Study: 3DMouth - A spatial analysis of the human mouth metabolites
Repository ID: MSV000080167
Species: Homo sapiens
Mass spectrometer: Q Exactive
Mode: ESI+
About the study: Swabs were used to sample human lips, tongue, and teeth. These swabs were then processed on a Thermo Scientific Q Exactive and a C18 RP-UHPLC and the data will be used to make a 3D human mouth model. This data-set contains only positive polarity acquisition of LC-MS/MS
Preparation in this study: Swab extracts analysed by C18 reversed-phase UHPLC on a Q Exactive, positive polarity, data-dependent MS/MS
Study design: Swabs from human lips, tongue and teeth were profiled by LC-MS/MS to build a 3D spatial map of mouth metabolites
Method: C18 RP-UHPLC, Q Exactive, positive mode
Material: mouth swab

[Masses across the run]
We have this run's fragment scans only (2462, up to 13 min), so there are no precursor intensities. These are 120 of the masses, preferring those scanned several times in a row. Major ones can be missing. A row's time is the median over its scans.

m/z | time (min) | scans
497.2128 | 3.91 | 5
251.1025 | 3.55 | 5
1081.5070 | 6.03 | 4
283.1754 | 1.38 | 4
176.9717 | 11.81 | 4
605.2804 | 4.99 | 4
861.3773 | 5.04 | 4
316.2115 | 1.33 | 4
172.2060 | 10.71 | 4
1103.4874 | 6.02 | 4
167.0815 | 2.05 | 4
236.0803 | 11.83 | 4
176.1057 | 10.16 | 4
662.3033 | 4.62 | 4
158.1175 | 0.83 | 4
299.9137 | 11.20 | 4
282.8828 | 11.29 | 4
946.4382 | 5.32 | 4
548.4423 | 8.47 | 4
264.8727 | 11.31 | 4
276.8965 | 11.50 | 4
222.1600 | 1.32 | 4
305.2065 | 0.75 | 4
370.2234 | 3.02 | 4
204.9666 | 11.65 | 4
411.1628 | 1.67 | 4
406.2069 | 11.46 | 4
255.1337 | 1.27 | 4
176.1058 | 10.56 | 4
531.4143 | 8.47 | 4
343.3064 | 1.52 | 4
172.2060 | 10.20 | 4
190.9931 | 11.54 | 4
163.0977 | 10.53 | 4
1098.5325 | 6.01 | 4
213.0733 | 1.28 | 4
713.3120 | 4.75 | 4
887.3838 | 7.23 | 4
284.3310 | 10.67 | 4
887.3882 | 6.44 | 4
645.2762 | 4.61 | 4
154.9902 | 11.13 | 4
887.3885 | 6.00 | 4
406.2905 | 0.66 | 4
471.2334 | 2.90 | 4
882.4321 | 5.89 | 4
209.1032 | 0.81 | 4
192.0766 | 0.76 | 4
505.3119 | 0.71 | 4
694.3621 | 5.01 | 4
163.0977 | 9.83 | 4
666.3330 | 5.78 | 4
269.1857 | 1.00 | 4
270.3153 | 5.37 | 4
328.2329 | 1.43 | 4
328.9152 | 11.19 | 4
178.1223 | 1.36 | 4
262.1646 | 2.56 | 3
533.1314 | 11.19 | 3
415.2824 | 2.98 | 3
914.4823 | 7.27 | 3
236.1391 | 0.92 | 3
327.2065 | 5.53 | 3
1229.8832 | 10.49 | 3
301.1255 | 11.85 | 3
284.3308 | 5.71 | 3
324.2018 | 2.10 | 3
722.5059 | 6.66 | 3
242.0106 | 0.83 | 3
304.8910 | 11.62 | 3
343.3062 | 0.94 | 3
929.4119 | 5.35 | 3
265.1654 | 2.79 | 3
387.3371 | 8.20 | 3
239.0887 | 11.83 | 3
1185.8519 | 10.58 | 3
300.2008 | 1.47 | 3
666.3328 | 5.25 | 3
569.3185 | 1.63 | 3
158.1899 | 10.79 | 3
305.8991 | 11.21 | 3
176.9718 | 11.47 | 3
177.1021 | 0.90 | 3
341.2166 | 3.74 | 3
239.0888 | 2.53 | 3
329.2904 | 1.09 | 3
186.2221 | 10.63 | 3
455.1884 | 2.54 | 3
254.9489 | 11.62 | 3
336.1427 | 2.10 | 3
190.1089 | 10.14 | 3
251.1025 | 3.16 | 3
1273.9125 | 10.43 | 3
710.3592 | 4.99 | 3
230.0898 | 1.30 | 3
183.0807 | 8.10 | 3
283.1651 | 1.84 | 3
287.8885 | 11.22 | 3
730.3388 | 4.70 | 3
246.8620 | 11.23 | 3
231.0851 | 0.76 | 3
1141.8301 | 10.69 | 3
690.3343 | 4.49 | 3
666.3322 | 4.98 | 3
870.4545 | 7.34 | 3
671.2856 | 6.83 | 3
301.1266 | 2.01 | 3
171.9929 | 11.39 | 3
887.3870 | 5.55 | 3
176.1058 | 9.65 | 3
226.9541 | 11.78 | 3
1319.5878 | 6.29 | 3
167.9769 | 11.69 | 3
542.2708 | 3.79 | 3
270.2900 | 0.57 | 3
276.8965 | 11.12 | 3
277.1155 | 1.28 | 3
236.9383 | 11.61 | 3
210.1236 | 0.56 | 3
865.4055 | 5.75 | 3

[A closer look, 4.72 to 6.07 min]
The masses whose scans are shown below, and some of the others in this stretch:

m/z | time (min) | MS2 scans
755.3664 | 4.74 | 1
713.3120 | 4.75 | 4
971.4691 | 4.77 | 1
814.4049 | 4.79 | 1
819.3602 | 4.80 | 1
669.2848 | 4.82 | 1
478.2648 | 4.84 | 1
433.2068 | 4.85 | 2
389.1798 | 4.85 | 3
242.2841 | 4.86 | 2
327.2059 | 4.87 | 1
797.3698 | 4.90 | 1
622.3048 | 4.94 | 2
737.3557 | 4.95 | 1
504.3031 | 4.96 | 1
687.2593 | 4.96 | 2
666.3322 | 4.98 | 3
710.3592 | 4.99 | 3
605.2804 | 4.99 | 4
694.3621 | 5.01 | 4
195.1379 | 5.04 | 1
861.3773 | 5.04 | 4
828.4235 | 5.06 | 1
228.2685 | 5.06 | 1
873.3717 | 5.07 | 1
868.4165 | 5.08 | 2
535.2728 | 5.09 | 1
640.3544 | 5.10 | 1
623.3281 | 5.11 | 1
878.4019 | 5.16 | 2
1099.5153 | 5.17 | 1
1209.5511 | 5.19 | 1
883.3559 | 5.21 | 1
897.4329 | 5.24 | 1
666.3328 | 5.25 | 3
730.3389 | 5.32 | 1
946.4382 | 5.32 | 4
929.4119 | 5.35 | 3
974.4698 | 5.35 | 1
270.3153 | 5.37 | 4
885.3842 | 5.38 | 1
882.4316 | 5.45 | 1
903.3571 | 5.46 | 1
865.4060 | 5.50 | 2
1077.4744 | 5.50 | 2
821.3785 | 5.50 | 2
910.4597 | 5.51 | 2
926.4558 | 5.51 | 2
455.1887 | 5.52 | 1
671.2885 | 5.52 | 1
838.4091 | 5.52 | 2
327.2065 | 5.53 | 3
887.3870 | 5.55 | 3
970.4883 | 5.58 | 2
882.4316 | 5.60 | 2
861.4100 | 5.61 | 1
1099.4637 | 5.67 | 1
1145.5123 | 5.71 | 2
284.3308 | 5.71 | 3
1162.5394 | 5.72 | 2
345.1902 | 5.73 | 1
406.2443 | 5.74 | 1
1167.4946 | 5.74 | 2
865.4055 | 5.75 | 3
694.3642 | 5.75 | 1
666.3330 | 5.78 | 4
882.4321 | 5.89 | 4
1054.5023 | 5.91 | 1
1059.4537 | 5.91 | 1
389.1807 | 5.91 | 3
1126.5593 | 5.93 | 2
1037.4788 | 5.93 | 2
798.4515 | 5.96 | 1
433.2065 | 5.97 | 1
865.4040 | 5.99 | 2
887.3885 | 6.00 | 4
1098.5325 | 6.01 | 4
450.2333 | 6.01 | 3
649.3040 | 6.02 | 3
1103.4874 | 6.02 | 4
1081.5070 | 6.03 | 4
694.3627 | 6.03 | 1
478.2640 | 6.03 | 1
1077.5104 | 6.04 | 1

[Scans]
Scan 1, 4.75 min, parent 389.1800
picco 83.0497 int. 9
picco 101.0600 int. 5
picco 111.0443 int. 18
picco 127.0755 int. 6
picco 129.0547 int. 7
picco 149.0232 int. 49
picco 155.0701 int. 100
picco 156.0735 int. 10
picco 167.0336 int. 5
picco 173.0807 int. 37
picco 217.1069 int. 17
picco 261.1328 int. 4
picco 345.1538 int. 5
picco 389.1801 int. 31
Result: Tentatively 1,4,7,14,17-pentaoxacyclotricosane-8,13,18,23-tetrone, O=C1CCCCC(=O)OCCOC(=O)CCCCC(=O)OCCOCCO1 (C18H28O9, [M+H]+).
Assigned peaks: 389.1801: C18H29O9+ (precursor); 345.1538: C16H25O8+ (C2H4O lost); 261.1328: C12H21O6+ (C6H8O3 lost); 217.1069: C10H17O5+ (C8H12O4 lost); 167.0336: C8H7O4+; 149.0232: C8H5O3+; 129.0547: C6H9O3+; 127.0755: C7H11O2+; 111.0443: C6H7O2+; 101.0600: C5H9O2+; 83.0497: C5H7O+
Candidates for C18H28O9 [M+H]+, with the chance of each: 0.65 1,4,7,14,17-pentaoxacyclotricosane-8,13,18,23-tetrone, O=C1CCCCC(=O)OCCOC(=O)CCCCC(=O)OCCOCCO1; 0.35 something else

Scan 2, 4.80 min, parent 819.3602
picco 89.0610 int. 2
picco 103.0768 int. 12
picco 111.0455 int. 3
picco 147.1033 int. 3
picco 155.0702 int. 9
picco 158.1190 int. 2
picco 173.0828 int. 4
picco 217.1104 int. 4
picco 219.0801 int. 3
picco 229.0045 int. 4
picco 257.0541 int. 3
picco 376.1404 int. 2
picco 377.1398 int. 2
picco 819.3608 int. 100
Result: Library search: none. No formula scored well. Low-mass fragments fit 158.1190 C8H16NO2+, 111.0455 C6H7O2+, 103.0768 C5H11O2+, 89.0610 C4H9O2+.

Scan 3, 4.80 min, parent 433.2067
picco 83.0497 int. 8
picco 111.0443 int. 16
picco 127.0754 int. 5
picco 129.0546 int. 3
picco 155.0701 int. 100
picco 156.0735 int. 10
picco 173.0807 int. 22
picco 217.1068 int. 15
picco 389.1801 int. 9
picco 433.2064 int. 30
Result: Tentatively 1,4,7,14,17,20-hexaoxacyclohexacosane-8,13,21,26-tetrone, O=C1CCCCC(=O)OCCOCCOC(=O)CCCCC(=O)OCCOCCO1 (C20H32O10, [M+H]+).
Assigned peaks: 433.2064: C20H33O10+ (precursor); 389.1801: C18H29O9+ (C2H4O lost); 217.1068: C10H17O5+; 127.0754: C7H11O2+; 111.0443: C6H7O2+; 83.0497: C5H7O+
Candidates for C20H32O10 [M+H]+, with the chance of each: 0.67 1,4,7,14,17,20-hexaoxacyclohexacosane-8,13,21,26-tetrone, O=C1CCCCC(=O)OCCOCCOC(=O)CCCCC(=O)OCCOCCO1; 0.33 something else

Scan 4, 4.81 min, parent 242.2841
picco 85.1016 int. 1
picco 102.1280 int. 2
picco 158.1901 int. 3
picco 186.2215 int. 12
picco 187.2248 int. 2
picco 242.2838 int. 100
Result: Ion formula C16H36N+; adduct and structure open.
Assigned peaks: 242.2838: C16H36N+ (precursor); 186.2215: C12H28N+ (C4H8 lost); 158.1901: C10H24N+ (C6H12 lost); 102.1280: C6H16N+ (C10H20 lost); 85.1016: C6H13+ (C10H23N lost)

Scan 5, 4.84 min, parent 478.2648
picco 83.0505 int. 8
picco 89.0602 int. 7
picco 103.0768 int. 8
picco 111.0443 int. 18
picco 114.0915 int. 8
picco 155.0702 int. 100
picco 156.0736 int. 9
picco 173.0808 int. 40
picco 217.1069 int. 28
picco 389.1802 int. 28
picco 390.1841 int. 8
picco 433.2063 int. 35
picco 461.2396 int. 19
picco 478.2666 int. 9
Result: Ion C22H40NO10+, likely [M+NH4]+ of C22H36O10; structure open. This scan alone may not settle the call.
Assigned peaks: 478.2666: C22H40NO10+ (precursor); 461.2396: C22H37O10+ (NH3 lost); 433.2063: C20H33O10+ (C2H7N lost); 389.1802: C18H29O9+ (C4H11NO lost); 217.1069: C10H17O5+; 111.0443: C6H7O2+; 103.0768: C5H11O2+; 89.0602: C4H9O2+; 83.0505: C5H7O+

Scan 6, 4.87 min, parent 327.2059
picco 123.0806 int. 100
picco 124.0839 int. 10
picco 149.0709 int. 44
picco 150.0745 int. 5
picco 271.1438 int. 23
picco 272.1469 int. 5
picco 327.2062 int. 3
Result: Ion C20H27N2O2+, likely [M+H]+ of C20H26N2O2; structure open.
Assigned peaks: 327.2062: C20H27N2O2+ (precursor); 271.1438: C16H19N2O2+ (C4H8 lost); 149.0709: C8H9N2O+ (C12H18O lost); 123.0806: C8H11O+

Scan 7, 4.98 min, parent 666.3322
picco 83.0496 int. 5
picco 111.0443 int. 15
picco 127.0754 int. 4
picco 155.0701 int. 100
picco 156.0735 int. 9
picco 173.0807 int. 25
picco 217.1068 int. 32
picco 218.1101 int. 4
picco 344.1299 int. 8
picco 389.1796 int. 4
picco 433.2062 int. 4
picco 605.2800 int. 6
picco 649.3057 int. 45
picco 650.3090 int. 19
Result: Ion C30H52NO15+, likely [M+NH4]+ of C30H48O15; structure open. Class: Carboxylic acids and derivatives.
Assigned peaks: 649.3057: C30H49O15+ (NH3 lost); 605.2800: C28H45O14+ (C2H7NO lost); 344.1299: C22H18NO3+; 217.1068: C10H17O5+; 111.0443: C6H7O2+; 83.0496: C5H7O+
Candidates for C30H48O15 [M+NH4]+, with the chance of each: 0.21 O=C1CCCCC(=O)OCCOCCOC(=O)CCCCC(=O)OCCOCCOC(=O)CCCCC(=O)OCCOCCO1 (in silico); 0.79 something else

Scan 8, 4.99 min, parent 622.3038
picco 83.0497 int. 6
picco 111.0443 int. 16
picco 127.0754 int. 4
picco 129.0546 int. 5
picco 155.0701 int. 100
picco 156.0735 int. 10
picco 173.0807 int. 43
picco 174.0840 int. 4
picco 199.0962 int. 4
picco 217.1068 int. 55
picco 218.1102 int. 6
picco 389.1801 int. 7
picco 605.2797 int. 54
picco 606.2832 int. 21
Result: Ion C28H48NO14+, likely [M+NH4]+ of C28H44O14; structure open. Class: Carboxylic acids and derivatives.
Assigned peaks: 605.2797: C28H45O14+ (NH3 lost); 389.1801: C18H29O9+; 217.1068: C10H17O5+; 129.0546: C6H9O3+; 111.0443: C6H7O2+; 83.0497: C5H7O+

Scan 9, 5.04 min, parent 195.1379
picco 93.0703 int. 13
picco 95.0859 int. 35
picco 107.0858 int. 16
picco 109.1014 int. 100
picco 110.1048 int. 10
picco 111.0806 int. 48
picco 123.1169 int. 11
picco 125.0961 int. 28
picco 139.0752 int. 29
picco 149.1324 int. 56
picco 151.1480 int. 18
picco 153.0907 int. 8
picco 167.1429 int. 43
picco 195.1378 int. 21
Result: Ion C12H19O2+, likely [M+H]+ of C12H18O2; structure open.
Assigned peaks: 195.1378: C12H19O2+ (precursor); 167.1429: C11H19O+ (CO lost); 153.0907: C9H13O2+ (C3H6 lost); 151.1480: C11H19+ (CO2 lost); 149.1324: C11H17+ (CH2O2 lost); 139.0752: C8H11O2+ (C4H8 lost); 125.0961: C8H13O+ (C4H6O lost); 123.1169: C9H15+ (C3H4O2 lost); 111.0806: C7H11O+ (C5H8O lost); 109.1014: C8H13+ (C4H6O2 lost); 107.0858: C8H11+ (C4H8O2 lost); 95.0859: C7H11+ (C5H8O2 lost); 93.0703: C7H9+ (C5H10O2 lost)

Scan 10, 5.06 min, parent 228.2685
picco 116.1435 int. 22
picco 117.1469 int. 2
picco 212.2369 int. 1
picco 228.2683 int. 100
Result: Ion formula C15H34N+; adduct and structure open.
Assigned peaks: 228.2683: C15H34N+ (precursor); 212.2369: C14H30N+ (CH4 lost); 116.1435: C7H18N+ (C8H16 lost)

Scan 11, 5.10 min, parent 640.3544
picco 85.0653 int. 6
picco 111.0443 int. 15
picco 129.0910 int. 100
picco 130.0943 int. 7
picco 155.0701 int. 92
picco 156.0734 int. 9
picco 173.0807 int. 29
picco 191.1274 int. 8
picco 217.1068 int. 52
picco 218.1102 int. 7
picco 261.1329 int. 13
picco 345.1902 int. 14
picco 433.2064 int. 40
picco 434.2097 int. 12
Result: Ion C29H54NO14+, likely [M+NH4]+ of C29H50O14; structure open.
Assigned peaks: 433.2064: C20H33O10+; 345.1902: C17H29O7+; 261.1329: C12H21O6+; 217.1068: C10H17O5+; 191.1274: C9H19O4+; 129.0910: C7H13O2+; 111.0443: C6H7O2+; 85.0653: C5H9O+

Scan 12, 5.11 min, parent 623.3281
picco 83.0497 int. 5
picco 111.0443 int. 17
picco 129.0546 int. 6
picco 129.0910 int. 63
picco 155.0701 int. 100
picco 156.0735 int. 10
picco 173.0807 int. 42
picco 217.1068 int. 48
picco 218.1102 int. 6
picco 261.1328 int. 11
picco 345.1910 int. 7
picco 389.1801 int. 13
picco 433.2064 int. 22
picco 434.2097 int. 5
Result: Appears at about the same time as scan 11, and the two masses fit one molecule, C29H50O14, as [M+NH4]+ there and [M+H]+ here. So this ion is probably C29H51O14+.
Assigned peaks: 433.2064: C20H33O10+ (C9H18O4 lost); 389.1801: C18H29O9+; 345.1910: C17H29O7+; 261.1328: C12H21O6+; 217.1068: C10H17O5+; 129.0910: C7H13O2+; 129.0546: C6H9O3+; 111.0443: C6H7O2+; 83.0497: C5H7O+

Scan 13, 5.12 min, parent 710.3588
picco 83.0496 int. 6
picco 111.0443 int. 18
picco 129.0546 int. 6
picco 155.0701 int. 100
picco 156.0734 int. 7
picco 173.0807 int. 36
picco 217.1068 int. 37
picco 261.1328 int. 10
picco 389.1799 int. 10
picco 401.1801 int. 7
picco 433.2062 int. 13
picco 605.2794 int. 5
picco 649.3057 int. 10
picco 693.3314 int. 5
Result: Ion C32H56NO16+, likely [M+NH4]+ of C32H52O16; structure open.
Assigned peaks: 693.3314: C32H53O16+ (NH3 lost); 649.3057: C30H49O15+ (C2H7NO lost); 605.2794: C28H45O14+ (C4H11NO2 lost); 433.2062: C20H33O10+; 401.1801: C19H29O9+; 389.1799: C18H29O9+; 261.1328: C12H21O6+; 217.1068: C10H17O5+; 129.0546: C6H9O3+; 111.0443: C6H7O2+; 83.0496: C5H7O+

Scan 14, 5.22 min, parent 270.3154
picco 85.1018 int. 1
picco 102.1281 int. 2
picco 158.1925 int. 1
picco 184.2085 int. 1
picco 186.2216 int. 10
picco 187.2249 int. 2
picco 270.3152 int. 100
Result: Ion formula C18H40N+; adduct and structure open.
Assigned peaks: 270.3152: C18H40N+ (precursor); 186.2216: C12H28N+ (C6H12 lost); 102.1281: C6H16N+ (C12H24 lost); 85.1018: C6H13+ (C12H27N lost)

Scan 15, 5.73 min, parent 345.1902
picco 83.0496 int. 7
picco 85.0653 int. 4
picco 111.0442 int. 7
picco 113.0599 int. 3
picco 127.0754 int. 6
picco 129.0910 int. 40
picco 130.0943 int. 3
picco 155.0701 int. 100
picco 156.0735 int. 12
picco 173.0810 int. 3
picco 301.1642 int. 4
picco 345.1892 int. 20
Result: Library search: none. Tentative formulas, best first: C17H29O7+, score 0.21.

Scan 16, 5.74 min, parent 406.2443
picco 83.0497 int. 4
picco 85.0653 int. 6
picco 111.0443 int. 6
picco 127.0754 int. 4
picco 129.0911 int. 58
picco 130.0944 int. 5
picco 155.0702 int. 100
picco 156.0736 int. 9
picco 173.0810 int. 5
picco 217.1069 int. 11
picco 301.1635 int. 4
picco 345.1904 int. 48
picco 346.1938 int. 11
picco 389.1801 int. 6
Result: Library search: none. Tentative formulas, best first: C19H36NO8+, score 0.33.

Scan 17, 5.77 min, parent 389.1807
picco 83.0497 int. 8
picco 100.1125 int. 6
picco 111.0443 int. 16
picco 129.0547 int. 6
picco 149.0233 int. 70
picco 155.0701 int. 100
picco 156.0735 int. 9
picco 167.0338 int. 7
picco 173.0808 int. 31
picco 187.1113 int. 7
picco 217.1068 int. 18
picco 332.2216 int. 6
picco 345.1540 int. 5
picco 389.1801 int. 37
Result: Tentatively 1,4,7,14,17-pentaoxacyclotricosane-8,13,18,23-tetrone, O=C1CCCCC(=O)OCCOC(=O)CCCCC(=O)OCCOCCO1 (C18H28O9, [M+H]+).
Assigned peaks: 389.1801: C18H29O9+ (precursor); 345.1540: C16H25O8+ (C2H4O lost); 217.1068: C10H17O5+ (C8H12O4 lost); 187.1113: C13H15O+; 167.0338: C8H7O4+; 149.0233: C8H5O3+; 129.0547: C6H9O3+; 111.0443: C6H7O2+; 83.0497: C5H7O+
Candidates for C18H28O9 [M+H]+, with the chance of each: 0.65 1,4,7,14,17-pentaoxacyclotricosane-8,13,18,23-tetrone, O=C1CCCCC(=O)OCCOC(=O)CCCCC(=O)OCCOCCO1; 0.35 something else

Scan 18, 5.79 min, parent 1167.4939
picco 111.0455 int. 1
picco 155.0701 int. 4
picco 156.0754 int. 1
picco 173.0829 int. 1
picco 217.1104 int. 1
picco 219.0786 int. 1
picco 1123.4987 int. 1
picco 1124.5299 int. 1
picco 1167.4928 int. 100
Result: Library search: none. No formula scored well. Neutral losses: CO2 to 1123.4987. Low-mass fragments fit 111.0455 C6H7O2+.

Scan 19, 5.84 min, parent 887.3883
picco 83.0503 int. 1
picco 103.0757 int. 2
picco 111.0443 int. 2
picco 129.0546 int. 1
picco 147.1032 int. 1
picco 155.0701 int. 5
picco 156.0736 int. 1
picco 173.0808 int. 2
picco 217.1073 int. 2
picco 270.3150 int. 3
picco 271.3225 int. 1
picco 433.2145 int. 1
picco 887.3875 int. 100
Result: Ion C40H64NaO20+, likely [M+Na]+ of C40H64O20; structure open. Another ion of the same compound would help confirm this.
Assigned peaks: 887.3875: C40H64NaO20+ (precursor); 147.1032: C7H15O3+; 129.0546: C6H9O3+; 111.0443: C6H7O2+; 103.0757: C5H11O2+; 83.0503: C5H7O+

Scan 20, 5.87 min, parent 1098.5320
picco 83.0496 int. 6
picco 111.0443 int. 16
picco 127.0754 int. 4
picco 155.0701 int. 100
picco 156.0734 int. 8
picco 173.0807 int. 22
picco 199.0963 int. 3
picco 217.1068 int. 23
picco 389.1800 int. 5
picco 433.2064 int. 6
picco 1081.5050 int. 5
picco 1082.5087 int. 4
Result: Ion C50H84NO25+, likely [M+NH4]+ of C50H80O25; structure open.
Assigned peaks: 1081.5050: C50H81O25+ (NH3 lost); 433.2064: C20H33O10+; 389.1800: C18H29O9+; 217.1068: C10H17O5+; 127.0754: C7H11O2+; 111.0443: C6H7O2+; 83.0496: C5H7O+

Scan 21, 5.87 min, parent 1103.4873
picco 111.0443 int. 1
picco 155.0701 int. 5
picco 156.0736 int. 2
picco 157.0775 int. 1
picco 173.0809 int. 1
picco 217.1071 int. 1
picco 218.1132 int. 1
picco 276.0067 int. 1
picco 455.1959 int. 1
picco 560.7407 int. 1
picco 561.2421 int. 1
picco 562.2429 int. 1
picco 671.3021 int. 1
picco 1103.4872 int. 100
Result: Appears at about the same time as scan 20, and together they fit one molecule, C50H80O25, as [M+NH4]+ there and [M+Na]+ here. Going by this scan only: Tentative composition C52H79O25+. This scan alone may not settle the call.
Assigned peaks: 1103.4872: C52H79O25+ (precursor); 455.1959: C22H31O10+; 217.1071: C10H17O5+; 111.0443: C6H7O2+
Candidates for C52H78O25 [M+H]+, with the chance of each: 0.11 COCC1OC(OC2C(COCc3ccccc3)OC(C)C(OC)C2OC)C(OC)C(OC)C1OC1OC(CO)C(OC2OC(CO)C(OC3OC4COC(c5ccccc5)OC4C(O)C3O)C(O)C2O)C(OC)C1OC; 0.89 something else

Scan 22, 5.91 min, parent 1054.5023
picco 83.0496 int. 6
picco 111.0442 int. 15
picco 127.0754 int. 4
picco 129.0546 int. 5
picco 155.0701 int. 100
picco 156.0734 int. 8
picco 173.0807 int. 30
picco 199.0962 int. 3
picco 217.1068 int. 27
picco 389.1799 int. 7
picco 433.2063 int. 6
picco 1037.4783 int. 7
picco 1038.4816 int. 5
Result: Tentative composition C48H80NO24+.
Assigned peaks: 1038.4816: C47H76NO24+ (CH4 lost); 1037.4783: C48H77O24+ (NH3 lost); 389.1799: C18H29O9+; 217.1068: C10H17O5+; 129.0546: C6H9O3+; 111.0442: C6H7O2+; 83.0496: C5H7O+

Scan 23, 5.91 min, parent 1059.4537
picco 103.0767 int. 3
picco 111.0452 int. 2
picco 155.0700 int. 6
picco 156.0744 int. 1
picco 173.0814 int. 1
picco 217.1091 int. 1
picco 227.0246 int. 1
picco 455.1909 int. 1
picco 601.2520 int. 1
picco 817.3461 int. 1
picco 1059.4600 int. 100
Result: Tentative composition C48H76NaO24+. Another ion of the same compound would help confirm this.
Assigned peaks: 1059.4600: C48H76NaO24+ (precursor); 217.1091: C10H17O5+; 111.0452: C6H7O2+; 103.0767: C5H11O2+

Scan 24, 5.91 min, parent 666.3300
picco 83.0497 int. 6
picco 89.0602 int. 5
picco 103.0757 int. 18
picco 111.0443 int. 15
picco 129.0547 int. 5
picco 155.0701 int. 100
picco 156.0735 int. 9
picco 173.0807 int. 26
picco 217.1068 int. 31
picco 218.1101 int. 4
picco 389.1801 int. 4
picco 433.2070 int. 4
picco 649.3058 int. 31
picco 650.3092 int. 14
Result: Tentative composition C30H52NO15+. This scan alone may not settle the call.
Assigned peaks: 649.3058: C30H49O15+ (NH3 lost); 433.2070: C20H33O10+; 389.1801: C18H29O9+; 217.1068: C10H17O5+; 129.0547: C6H9O3+; 111.0443: C6H7O2+; 103.0757: C5H11O2+; 89.0602: C4H9O2+; 83.0497: C5H7O+
Candidates for C30H48O15 [M+NH4]+, with the chance of each: 0.13 O=C1CCCCC(=O)OCCOCCOC(=O)CCCCC(=O)OCCOCCOC(=O)CCCCC(=O)OCCOCCO1 (in silico); 0.87 something else

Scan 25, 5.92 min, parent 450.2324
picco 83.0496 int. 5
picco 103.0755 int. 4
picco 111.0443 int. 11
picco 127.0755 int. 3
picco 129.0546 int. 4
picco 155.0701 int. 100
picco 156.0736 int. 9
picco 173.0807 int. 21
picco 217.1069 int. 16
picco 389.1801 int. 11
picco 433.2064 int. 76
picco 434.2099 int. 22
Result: Likely 1,4,7,14,17,20-hexaoxacyclohexacosane-8,13,21,26-tetrone, O=C1CCCCC(=O)OCCOCCOC(=O)CCCCC(=O)OCCOCCO1 (C20H32O10, [M+NH4]+).
Assigned peaks: 433.2064: C20H33O10+ (NH3 lost); 389.1801: C18H29O9+ (C2H7NO lost); 217.1069: C10H17O5+; 111.0443: C6H7O2+; 83.0496: C5H7O+
Candidates for C20H32O10 [M+NH4]+, with the chance of each: 0.74 1,4,7,14,17,20-hexaoxacyclohexacosane-8,13,21,26-tetrone, O=C1CCCCC(=O)OCCOCCOC(=O)CCCCC(=O)OCCOCCO1; 0.26 something else

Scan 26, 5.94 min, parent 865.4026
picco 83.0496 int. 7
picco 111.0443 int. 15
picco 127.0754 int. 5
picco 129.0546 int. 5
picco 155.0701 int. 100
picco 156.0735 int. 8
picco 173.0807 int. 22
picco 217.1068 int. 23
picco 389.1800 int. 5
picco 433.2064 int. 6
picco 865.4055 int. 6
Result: Appears at about the same time as scan 19, and the two masses fit one molecule, C40H64O20, as [M+Na]+ there and [M+H]+ here. The ion is then C40H65O20+.
Assigned peaks: 865.4055: C40H65O20+ (precursor); 433.2064: C20H33O10+; 389.1800: C18H29O9+; 217.1068: C10H17O5+; 129.0546: C6H9O3+; 127.0754: C7H11O2+; 111.0443: C6H7O2+; 83.0496: C5H7O+

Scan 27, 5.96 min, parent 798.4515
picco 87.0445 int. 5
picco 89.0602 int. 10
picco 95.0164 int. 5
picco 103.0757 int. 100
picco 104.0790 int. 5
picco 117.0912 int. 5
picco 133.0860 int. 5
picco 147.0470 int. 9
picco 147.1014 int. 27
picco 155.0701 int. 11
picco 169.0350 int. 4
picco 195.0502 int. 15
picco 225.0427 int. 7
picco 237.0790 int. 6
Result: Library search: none. No formula scored well. Low-mass fragments fit 89.0602 C4H9O2+, 87.0445 C4H7O2+.

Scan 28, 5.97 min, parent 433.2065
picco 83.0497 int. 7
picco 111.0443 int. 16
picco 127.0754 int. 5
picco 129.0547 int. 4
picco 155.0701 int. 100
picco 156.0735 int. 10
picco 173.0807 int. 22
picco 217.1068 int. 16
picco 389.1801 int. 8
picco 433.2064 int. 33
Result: Tentatively 1,4,7,14,17,20-hexaoxacyclohexacosane-8,13,21,26-tetrone, O=C1CCCCC(=O)OCCOCCOC(=O)CCCCC(=O)OCCOCCO1 (C20H32O10, [M+H]+).
Assigned peaks: 433.2064: C20H33O10+ (precursor); 389.1801: C18H29O9+ (C2H4O lost); 217.1068: C10H17O5+; 127.0754: C7H11O2+; 111.0443: C6H7O2+; 83.0497: C5H7O+
Candidates for C20H32O10 [M+H]+, with the chance of each: 0.67 1,4,7,14,17,20-hexaoxacyclohexacosane-8,13,21,26-tetrone, O=C1CCCCC(=O)OCCOCCOC(=O)CCCCC(=O)OCCOCCO1; 0.33 something else

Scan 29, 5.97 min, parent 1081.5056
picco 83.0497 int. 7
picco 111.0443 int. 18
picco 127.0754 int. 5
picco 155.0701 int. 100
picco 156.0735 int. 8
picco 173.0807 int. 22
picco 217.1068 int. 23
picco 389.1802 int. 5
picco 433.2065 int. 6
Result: Elutes with scan 20, and together they fit one molecule, C50H80O25, as [M+NH4]+ there and [M+H]+ here. So this ion is probably C50H81O25+.
Assigned peaks: 433.2065: C20H33O10+; 389.1802: C18H29O9+; 217.1068: C10H17O5+; 127.0754: C7H11O2+; 111.0443: C6H7O2+; 83.0497: C5H7O+

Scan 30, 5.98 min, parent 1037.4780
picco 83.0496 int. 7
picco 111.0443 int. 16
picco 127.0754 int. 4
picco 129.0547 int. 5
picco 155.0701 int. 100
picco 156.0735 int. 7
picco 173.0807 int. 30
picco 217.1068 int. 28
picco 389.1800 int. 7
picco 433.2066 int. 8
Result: Tentative composition C48H77O24+.
Assigned peaks: 433.2066: C20H33O10+; 389.1800: C18H29O9+; 217.1068: C10H17O5+; 129.0547: C6H9O3+; 111.0443: C6H7O2+; 83.0496: C5H7O+

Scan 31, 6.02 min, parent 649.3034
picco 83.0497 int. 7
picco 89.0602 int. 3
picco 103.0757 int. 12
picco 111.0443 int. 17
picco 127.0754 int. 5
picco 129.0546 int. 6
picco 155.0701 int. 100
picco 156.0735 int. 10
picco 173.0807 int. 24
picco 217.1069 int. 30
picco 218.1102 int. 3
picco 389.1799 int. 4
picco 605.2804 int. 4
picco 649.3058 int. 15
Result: Tentative composition C30H49O15+.
Assigned peaks: 649.3058: C30H49O15+ (precursor); 389.1799: C18H29O9+; 217.1069: C10H17O5+; 129.0546: C6H9O3+; 127.0754: C7H11O2+; 111.0443: C6H7O2+; 103.0757: C5H11O2+; 83.0497: C5H7O+
Candidates for C30H48O15 [M+H]+, with the chance of each: 0.22 O=C1CCCCC(=O)OCCOCCOC(=O)CCCCC(=O)OCCOCCOC(=O)CCCCC(=O)OCCOCCO1 (in silico); 0.78 something else

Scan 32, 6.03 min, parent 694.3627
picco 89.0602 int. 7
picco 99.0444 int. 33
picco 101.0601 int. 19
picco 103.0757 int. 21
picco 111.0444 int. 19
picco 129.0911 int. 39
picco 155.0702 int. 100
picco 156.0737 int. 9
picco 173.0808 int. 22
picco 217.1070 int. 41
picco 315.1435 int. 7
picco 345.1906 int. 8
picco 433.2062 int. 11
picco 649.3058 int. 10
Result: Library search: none. Tentative formulas, best first: C39H52NO10+, score 0.12. Low-mass fragments fit 89.0602 C4H9O2+.

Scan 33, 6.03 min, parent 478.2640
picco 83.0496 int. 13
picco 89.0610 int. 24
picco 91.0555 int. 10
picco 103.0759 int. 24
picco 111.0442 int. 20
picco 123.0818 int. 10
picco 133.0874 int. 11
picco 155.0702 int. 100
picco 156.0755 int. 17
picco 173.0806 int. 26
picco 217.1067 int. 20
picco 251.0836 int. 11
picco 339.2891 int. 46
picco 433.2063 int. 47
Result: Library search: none. No formula scored well. Neutral losses: C2H7N to 433.2063. Low-mass fragments fit 123.0818 C8H11O+, 91.0555 C7H7+, 89.0610 C4H9O2+.

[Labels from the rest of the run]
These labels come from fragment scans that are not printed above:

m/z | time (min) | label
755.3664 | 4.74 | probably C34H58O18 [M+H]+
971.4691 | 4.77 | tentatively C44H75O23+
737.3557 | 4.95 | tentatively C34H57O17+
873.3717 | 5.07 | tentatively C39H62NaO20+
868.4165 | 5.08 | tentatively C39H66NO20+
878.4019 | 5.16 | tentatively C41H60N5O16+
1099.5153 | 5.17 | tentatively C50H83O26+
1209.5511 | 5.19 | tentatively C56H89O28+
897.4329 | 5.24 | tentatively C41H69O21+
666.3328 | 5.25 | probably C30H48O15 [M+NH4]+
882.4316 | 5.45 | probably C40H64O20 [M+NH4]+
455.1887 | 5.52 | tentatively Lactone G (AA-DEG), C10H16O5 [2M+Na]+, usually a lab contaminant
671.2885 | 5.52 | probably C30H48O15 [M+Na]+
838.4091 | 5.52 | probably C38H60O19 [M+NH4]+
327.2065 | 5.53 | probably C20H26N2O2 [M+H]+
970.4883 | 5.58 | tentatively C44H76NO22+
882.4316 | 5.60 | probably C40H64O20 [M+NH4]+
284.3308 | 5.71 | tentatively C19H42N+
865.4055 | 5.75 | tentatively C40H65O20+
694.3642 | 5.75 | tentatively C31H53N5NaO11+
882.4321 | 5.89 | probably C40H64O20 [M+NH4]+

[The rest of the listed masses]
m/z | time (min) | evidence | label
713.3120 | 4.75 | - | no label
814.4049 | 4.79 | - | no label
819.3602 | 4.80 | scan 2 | no label
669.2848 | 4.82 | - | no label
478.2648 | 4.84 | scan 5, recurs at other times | probably C22H36O10 [M+NH4]+ (perhaps background, or a peak's tail)
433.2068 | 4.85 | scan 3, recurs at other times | tentatively 1,4,7,14,17,20-hexaoxacyclohexacosane-8,13,21,26-tetrone, C20H32O10 [M+H]+, usually a lab contaminant (perhaps background, or a peak's tail)
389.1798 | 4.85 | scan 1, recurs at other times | tentatively 1,4,7,14,17-pentaoxacyclotricosane-8,13,18,23-tetrone, C18H28O9 [M+H]+, usually a lab contaminant (perhaps background, or a peak's tail)
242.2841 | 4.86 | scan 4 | C16H36N+
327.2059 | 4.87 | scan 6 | probably C20H26N2O2 [M+H]+
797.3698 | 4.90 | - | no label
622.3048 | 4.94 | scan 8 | probably C28H44O14 [M+NH4]+
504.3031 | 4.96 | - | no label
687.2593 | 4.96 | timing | probably [M+K]+ of the molecule that gives 666.3322 (C30H48O15)
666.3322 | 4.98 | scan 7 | probably C30H48O15 [M+NH4]+
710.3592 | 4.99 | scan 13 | probably C32H52O16 [M+NH4]+
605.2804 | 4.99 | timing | probably [M+H]+ of the molecule that gives 622.3048 (C28H44O14)
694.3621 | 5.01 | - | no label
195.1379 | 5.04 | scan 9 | probably C12H18O2 [M+H]+
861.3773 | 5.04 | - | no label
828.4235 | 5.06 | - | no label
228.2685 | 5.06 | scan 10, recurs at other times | C15H34N+ (perhaps background, or a peak's tail)
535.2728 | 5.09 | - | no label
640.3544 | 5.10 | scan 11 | probably C29H50O14 [M+NH4]+
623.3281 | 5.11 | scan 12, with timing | probably [M+H]+ of the molecule that gives 640.3544 (C29H50O14)
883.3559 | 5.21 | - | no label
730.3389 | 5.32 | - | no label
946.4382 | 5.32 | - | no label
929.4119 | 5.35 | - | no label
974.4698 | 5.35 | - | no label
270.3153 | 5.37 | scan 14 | C18H40N+
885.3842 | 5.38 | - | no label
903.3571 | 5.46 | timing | probably [M+K]+ of the molecule that gives 882.4316 (C40H64O20)
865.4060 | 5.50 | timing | probably [M+H]+ of the molecule that gives 882.4316 (C40H64O20)
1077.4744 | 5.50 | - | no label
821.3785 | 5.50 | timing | probably [M+H]+ of the molecule that gives 838.4091 (C38H60O19)
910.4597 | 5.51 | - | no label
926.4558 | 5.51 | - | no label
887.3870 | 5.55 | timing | probably [M+Na]+ of the molecule that gives 882.4316 (C40H64O20)
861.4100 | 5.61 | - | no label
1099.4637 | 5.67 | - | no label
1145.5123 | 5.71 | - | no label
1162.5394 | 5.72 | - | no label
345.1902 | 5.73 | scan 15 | no label
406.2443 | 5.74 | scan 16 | no label
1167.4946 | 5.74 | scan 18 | no label
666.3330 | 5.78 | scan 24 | tentatively C30H52NO15+
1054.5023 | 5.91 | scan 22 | tentatively C48H80NO24+
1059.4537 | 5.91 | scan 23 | tentatively C48H76NaO24+
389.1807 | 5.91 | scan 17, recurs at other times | tentatively 1,4,7,14,17-pentaoxacyclotricosane-8,13,18,23-tetrone, C18H28O9 [M+H]+, usually a lab contaminant (perhaps background, or a peak's tail)
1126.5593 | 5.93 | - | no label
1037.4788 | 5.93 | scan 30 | tentatively C48H77O24+
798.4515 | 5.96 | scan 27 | no label
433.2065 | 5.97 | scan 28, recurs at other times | tentatively 1,4,7,14,17,20-hexaoxacyclohexacosane-8,13,21,26-tetrone, C20H32O10 [M+H]+, usually a lab contaminant (perhaps background, or a peak's tail)
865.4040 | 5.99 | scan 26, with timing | probably [M+H]+ of the molecule that gives 887.3885 (C40H64O20)
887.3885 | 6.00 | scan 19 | probably C40H64O20 [M+Na]+
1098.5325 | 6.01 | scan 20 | probably C50H80O25 [M+NH4]+
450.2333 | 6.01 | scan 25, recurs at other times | likely 1,4,7,14,17,20-hexaoxacyclohexacosane-8,13,21,26-tetrone, C20H32O10 [M+NH4]+, usually a lab contaminant (perhaps background, or a peak's tail)
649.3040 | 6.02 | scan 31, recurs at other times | tentatively C30H49O15+ (perhaps background, or a peak's tail)
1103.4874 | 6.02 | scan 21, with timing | tentatively C52H79O25+, though it may just be [M+Na]+ of the molecule that gives 1098.5325 (C50H80O25)
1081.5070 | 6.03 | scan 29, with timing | probably [M+H]+ of the molecule that gives 1098.5325 (C50H80O25)
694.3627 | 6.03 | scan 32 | no label
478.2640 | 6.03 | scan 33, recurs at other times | no label (perhaps background, or a peak's tail)
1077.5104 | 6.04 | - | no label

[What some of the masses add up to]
- At 4.94 min, 2 masses probably come from one molecule, C28H44O14: 622.3048 [M+NH4]+ and 605.2804 [M+H]+.
- At 4.98 min, 2 masses probably come from one molecule, C30H48O15: 666.3322 [M+NH4]+ and 687.2593 [M+K]+.
- At 5.10 min, 2 masses probably come from one molecule, C29H50O14: 640.3544 [M+NH4]+ and 623.3281 [M+H]+.
- At 5.45 min, 3 masses probably come from one molecule, C40H64O20: 882.4316 [M+NH4]+, 865.4060 [M+H]+ and 903.3571 [M+K]+.
- At 5.52 min, 2 masses probably come from one molecule, C38H60O19: 838.4091 [M+NH4]+ and 821.3785 [M+H]+.
- At 5.60 min, 2 masses probably come from one molecule, C40H64O20: 882.4316 [M+NH4]+ and 887.3870 [M+Na]+.
- At 6.00 min, 2 masses probably come from one molecule, C40H64O20: 887.3885 [M+Na]+ and 865.4040 [M+H]+.
- At 6.01 min, 2 masses probably come from one molecule, C50H80O25: 1098.5325 [M+NH4]+ and 1081.5070 [M+H]+.